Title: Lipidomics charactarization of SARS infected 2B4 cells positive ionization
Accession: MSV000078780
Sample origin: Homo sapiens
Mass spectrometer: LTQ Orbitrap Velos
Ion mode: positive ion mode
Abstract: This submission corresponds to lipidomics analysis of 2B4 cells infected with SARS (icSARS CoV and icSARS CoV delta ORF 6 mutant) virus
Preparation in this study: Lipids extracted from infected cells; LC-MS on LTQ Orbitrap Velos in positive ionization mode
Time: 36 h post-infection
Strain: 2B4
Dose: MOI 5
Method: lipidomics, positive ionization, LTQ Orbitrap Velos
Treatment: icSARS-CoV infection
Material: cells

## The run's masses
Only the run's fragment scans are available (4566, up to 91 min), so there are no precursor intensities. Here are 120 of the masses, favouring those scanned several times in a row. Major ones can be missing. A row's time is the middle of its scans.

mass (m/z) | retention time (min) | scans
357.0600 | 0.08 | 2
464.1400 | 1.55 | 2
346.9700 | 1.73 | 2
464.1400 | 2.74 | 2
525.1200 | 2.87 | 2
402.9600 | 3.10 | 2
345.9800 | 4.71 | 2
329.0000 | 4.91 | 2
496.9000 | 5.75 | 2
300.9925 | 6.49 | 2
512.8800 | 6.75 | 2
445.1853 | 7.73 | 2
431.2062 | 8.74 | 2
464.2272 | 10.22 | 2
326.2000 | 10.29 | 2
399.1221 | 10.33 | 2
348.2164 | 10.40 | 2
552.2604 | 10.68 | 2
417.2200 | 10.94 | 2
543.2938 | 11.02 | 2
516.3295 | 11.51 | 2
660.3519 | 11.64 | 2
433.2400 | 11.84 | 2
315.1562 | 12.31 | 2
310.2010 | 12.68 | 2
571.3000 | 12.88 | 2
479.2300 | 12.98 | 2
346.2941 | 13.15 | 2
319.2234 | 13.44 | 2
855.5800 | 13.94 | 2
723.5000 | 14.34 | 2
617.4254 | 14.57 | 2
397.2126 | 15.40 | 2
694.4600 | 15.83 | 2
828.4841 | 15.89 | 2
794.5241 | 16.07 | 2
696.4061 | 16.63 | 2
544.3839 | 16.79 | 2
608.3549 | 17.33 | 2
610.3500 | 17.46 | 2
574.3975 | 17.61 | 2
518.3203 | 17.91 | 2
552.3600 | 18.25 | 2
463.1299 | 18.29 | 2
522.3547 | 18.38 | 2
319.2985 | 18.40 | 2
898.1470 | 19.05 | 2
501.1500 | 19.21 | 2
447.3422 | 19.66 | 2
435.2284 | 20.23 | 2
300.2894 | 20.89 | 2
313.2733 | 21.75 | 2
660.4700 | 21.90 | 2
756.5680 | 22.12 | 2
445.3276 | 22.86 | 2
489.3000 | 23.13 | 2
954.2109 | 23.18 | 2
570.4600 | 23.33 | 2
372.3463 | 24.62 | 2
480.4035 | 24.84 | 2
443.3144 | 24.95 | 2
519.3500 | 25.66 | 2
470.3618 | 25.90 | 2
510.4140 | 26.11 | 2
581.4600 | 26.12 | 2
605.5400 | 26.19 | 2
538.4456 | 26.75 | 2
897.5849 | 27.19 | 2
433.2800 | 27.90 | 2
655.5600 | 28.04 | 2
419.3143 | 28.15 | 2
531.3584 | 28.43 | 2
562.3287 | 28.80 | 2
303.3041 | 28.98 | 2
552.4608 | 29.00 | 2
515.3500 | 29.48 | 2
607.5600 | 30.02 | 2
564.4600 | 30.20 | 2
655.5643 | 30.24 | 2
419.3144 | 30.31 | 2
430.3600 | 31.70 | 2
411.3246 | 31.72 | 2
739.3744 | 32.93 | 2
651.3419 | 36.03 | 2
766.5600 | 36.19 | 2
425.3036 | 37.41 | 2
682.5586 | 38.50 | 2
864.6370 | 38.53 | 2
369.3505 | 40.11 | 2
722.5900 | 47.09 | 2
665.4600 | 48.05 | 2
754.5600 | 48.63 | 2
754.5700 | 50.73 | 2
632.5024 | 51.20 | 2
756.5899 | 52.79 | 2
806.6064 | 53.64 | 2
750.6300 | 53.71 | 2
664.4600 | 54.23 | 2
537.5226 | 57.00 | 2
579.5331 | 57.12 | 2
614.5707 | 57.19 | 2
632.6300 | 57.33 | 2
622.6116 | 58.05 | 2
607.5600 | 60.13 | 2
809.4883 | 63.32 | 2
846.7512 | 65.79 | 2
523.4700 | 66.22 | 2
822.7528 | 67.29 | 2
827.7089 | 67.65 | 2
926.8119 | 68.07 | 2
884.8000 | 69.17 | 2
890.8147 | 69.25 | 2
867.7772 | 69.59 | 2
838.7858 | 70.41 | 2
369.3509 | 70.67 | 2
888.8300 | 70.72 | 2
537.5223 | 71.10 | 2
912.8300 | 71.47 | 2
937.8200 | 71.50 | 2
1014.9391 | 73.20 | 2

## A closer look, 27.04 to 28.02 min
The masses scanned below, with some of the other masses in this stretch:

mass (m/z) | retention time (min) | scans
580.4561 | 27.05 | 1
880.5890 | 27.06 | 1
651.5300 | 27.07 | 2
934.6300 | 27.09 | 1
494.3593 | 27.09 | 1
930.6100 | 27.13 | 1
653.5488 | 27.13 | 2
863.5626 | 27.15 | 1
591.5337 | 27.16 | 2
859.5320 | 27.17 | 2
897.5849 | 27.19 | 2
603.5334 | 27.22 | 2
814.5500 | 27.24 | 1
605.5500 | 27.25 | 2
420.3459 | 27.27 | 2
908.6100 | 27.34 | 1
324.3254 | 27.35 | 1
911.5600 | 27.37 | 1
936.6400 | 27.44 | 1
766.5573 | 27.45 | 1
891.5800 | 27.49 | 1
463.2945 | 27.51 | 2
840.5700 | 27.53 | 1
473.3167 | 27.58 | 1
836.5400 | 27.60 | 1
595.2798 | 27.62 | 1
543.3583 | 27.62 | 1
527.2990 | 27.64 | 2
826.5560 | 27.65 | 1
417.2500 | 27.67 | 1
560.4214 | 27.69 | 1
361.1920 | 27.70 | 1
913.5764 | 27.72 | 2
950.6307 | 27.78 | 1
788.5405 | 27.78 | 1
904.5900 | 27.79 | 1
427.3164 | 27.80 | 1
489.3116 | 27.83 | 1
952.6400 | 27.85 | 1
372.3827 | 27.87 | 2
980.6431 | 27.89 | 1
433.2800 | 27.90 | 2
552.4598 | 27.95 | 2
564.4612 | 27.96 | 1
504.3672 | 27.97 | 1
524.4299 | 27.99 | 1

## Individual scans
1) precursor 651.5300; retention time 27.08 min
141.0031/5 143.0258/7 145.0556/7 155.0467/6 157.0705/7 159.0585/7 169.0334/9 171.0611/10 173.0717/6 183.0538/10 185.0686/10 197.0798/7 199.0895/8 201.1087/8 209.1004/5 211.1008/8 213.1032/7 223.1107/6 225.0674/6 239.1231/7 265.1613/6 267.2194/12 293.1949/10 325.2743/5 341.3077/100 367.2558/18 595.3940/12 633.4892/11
Best ion formula, uncertain: C43H71O4+. This scan alone may not settle the call.

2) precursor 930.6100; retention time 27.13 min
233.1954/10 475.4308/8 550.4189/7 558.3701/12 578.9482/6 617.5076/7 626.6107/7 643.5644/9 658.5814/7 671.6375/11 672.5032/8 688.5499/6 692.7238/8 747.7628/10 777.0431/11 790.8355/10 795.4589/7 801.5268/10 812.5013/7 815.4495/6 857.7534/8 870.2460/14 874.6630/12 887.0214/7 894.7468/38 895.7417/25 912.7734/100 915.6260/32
Best ion formula, uncertain: C49H89NO13P+. This scan alone may not settle the call. Much of the strong signal is not assigned to this ion.

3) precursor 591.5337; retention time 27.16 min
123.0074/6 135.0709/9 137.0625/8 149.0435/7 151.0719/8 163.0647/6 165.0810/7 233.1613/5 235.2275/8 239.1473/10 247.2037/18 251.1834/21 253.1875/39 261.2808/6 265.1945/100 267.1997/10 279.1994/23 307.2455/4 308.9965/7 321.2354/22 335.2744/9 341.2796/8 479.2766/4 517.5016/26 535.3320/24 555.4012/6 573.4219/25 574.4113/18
Ion formula C38H71O4+; adduct and structure open. This scan alone may not settle the call.

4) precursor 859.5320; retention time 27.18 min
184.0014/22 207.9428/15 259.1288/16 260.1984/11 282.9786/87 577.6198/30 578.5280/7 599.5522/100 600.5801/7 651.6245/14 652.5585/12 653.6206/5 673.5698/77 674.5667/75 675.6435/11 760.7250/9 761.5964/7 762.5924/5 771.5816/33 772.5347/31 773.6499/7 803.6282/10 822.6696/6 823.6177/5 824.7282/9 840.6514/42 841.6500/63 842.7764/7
Best ion formula, uncertain: C45H80O13P+. This scan alone may not settle the call.

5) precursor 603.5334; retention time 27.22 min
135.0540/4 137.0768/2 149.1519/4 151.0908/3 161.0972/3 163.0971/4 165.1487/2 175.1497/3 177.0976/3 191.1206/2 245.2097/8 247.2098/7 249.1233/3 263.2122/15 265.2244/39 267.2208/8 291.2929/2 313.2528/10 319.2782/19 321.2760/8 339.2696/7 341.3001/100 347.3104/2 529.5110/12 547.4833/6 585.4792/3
Best ion formula, uncertain: C39H71O4+. Much of the strong signal is not assigned to this ion.

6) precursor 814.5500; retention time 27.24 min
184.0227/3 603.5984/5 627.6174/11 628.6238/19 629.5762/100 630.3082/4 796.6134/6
Tentatively the lipid PS 36:0 (C42H82NO10P, [M+Na]+). This ion alone may not settle the call.
Annotated peaks:
628.6238: C39H82NO4+

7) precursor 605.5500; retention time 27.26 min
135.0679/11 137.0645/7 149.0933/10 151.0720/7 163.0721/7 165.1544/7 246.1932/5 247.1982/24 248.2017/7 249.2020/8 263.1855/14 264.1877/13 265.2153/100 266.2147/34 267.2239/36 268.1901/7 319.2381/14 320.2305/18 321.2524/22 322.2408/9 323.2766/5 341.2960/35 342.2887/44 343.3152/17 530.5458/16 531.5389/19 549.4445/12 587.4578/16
Ion formula C39H73O4+; adduct and structure open. This scan alone may not settle the call.

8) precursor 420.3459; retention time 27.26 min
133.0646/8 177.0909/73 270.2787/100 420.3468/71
Best ion formula, uncertain: C26H46NO3+. Class: Benzene and substituted derivatives.
Annotated peaks:
420.3468: C26H46NO3+ precursor
270.2787: C17H36NO+
177.0909: C11H13O2+
133.0646: C9H9O+

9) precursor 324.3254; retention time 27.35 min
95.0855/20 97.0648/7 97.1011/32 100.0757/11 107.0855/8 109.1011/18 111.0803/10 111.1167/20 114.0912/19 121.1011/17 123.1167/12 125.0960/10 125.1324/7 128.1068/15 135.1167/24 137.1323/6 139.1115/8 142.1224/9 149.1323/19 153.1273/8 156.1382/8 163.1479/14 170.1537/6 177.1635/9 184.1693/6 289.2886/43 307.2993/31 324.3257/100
Ion C21H42NO+, likely [M+H]+ of C21H41NO; structure open.
Annotated peaks:
324.3257: C21H42NO+ precursor
307.2993: C21H39O+ (NH3 lost)
289.2886: C21H37+ (H2O + NH3 lost)
184.1693: C11H22NO+
177.1635: C13H21+
170.1537: C10H20NO+
163.1479: C12H19+
156.1382: C9H18NO+
153.1273: C10H17O+
149.1323: C11H17+
142.1224: C8H16NO+
139.1115: C9H15O+
137.1323: C10H17+
135.1167: C10H15+
128.1068: C7H14NO+
125.1324: C9H17+
125.0960: C8H13O+
123.1167: C9H15+
121.1011: C9H13+
114.0912: C6H12NO+
111.1167: C8H15+
111.0803: C7H11O+
109.1011: C8H13+
107.0855: C8H11+
100.0757: C5H10NO+
97.1011: C7H13+
97.0648: C6H9O+
95.0855: C7H11+

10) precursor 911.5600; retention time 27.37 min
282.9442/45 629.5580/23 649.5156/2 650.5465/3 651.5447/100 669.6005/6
Likely the lipid PI 38:3 (C47H85O13P, [M+Na]+). This scan alone may not settle the call.
Annotated peaks:
669.6005: C41H81O6+

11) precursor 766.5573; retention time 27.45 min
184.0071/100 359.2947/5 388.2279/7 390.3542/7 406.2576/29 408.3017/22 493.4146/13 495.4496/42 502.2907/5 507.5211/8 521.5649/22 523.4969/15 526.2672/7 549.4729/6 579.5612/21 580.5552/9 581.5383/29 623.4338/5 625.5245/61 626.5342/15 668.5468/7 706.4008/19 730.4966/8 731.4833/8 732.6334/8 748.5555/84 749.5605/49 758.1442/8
Best ion formula, uncertain: C40H81NO10P+. This scan alone may not settle the call.
Annotated peaks:
668.5468: C39H74NO7+
626.5342: C37H72NO6+
549.4729: C31H65O7+
521.5649: C36H73O+
493.4146: C30H55NO4+•
406.2576: C23H36NO5+
359.2947: C24H39O2+

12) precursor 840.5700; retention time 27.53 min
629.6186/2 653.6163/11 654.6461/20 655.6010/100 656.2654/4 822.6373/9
Ion formula C46H83NO10P+; adduct and structure open. Class: Glycerophospholipids. This scan alone may not settle the call.
Annotated peaks:
655.6010: C44H79O3+

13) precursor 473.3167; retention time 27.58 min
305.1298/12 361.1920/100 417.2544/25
Best ion formula, uncertain: C29H46O3P+.
Annotated peaks:
417.2544: C25H38O3P+ (C4H8 lost)
361.1920: C21H30O3P+
305.1298: C17H22O3P+

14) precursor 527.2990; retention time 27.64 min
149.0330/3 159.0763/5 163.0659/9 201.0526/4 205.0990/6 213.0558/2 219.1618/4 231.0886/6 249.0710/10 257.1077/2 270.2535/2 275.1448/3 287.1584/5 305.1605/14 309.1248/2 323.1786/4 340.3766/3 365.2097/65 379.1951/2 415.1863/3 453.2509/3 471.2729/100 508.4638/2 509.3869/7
Ion C31H43O7+, likely [M+H]+ of C31H42O7; structure open. This scan alone may not settle the call.
Annotated peaks:
471.2729: C28H39O6+ (C3H4O lost)
365.2097: C24H29O3+
305.1605: C14H25O7+
Candidates, with the chance of each:
CC(C)(C)c1cc(CCC(=O)OCC2(COC(=O)CCc3ccc(O)c(C(C)(C)C)c3)COC2)ccc1O as [M+H]+ (in silico) 0.14
CC(C)(C)c1cc(CCC(=O)OCC(CO)(CO)COC(=O)CCc2ccc(O)c(C(C)(C)C)c2)ccc1O as [M+H-H2O]+ 0.08
none of these 0.78

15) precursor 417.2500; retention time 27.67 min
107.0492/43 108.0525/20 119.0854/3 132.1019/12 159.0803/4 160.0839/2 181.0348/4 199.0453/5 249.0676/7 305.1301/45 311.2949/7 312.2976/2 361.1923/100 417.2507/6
Low-mass fragments fit 132.1019 C6H14NO2+, 107.0492 C7H7O+. No confident formula. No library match.

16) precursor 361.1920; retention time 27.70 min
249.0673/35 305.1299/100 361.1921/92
Best ion formula, uncertain: C21H30O3P+.
Annotated peaks:
361.1921: C21H30O3P+ precursor
305.1299: C17H22O3P+ (C4H8 lost)
249.0673: C13H14O3P+
Candidates for C21H29O3P [M+H]+, with the chance of each:
CC(C)(C)c1ccc(OP(C)(=O)Oc2ccc(C(C)(C)C)cc2)cc1 0.19
CC(C)(C)c1ccccc1OP(C)(=O)Oc1ccccc1C(C)(C)C (in silico) 0.03
none of these 0.78

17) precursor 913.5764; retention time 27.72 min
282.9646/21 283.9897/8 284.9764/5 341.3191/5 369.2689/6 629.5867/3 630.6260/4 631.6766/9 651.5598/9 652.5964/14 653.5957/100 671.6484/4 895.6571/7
Ion C47H87NaO13P+, likely [M+Na]+ of C47H87O13P; structure open. This scan alone may not settle the call.
Annotated peaks:
284.9764: C8H7NaO8P+

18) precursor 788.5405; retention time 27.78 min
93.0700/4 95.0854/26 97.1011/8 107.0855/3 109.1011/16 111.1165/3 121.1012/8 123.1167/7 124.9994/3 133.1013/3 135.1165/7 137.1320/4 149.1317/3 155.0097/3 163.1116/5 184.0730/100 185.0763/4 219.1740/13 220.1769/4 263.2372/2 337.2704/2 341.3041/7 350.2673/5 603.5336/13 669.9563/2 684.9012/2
Low-mass fragments fit 135.1165 C10H15+, 123.1167 C9H15+, 121.1012 C9H13+, 109.1011 C8H13+, 97.1011 C7H13+, 95.0854 C7H11+. No confident formula. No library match.

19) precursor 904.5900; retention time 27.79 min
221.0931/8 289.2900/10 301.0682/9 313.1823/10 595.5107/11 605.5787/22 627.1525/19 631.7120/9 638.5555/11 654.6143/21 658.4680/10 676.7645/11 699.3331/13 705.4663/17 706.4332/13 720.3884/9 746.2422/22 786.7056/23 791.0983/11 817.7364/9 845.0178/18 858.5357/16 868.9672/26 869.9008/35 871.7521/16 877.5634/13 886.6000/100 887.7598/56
Best ion formula, uncertain: C47H87NO13P+. Much of the strong signal is not assigned to this ion.

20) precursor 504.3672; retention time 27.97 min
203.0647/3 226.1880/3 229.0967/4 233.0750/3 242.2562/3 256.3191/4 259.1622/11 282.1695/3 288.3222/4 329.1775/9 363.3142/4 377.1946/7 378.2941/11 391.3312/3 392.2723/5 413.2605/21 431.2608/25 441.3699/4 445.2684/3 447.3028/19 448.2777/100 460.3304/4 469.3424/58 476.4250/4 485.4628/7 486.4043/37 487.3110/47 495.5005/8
Best ion formula, uncertain: C30H50NO5+. This scan alone may not settle the call. Much of the strong signal is not assigned to this ion.

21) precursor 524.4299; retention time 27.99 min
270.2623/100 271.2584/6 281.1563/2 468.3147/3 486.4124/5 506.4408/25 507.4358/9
Best ion formula, uncertain: C31H58NO5+. This scan alone may not settle the call. Much of the strong signal is not assigned to this ion.

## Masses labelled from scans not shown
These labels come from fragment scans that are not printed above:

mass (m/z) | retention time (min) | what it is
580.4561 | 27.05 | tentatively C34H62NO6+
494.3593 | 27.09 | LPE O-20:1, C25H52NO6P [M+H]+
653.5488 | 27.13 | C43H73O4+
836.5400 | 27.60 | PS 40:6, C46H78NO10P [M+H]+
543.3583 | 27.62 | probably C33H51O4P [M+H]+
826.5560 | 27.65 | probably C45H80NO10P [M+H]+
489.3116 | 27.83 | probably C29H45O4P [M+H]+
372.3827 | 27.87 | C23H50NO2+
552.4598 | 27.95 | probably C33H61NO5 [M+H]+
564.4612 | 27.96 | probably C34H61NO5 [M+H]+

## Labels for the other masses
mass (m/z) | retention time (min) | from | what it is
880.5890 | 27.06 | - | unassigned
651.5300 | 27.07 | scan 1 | tentatively C43H71O4+
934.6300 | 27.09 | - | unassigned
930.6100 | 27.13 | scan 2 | tentatively C49H89NO13P+ (the spectrum may be mixed)
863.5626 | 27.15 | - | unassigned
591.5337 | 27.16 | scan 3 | probably C38H71O4+
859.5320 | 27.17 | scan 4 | tentatively C45H80O13P+
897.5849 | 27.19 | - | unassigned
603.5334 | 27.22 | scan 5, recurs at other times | tentatively C39H71O4+ (the spectrum may be mixed) (perhaps background, or a peak's tail)
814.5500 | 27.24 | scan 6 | tentatively PS 36:0, C42H82NO10P [M+Na]+
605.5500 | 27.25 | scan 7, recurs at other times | probably C39H73O4+ (perhaps background, or a peak's tail)
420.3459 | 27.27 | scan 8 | tentatively C26H46NO3+
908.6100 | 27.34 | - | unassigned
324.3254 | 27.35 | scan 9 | probably C21H41NO [M+H]+
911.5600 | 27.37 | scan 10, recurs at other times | likely PI 38:3, C47H85O13P [M+Na]+ (perhaps background, or a peak's tail)
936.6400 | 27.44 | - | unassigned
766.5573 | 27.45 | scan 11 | tentatively C40H81NO10P+
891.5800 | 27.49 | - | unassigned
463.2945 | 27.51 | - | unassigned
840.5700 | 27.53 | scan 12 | probably C46H83NO10P+
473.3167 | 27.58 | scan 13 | tentatively C29H46O3P+
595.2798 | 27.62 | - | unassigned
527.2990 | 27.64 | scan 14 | probably C31H42O7 [M+H]+
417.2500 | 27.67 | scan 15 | unassigned
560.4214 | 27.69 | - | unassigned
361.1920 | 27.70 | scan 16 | tentatively C21H30O3P+
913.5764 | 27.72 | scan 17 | probably C47H87O13P [M+Na]+
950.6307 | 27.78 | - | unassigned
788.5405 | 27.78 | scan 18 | unassigned
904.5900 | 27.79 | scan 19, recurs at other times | tentatively C47H87NO13P+ (the spectrum may be mixed) (perhaps background, or a peak's tail)
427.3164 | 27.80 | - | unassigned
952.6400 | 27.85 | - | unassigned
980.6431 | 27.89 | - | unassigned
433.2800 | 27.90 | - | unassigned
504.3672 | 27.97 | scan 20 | tentatively C30H50NO5+ (the spectrum may be mixed)
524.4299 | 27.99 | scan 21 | tentatively C31H58NO5+ (the spectrum may be mixed)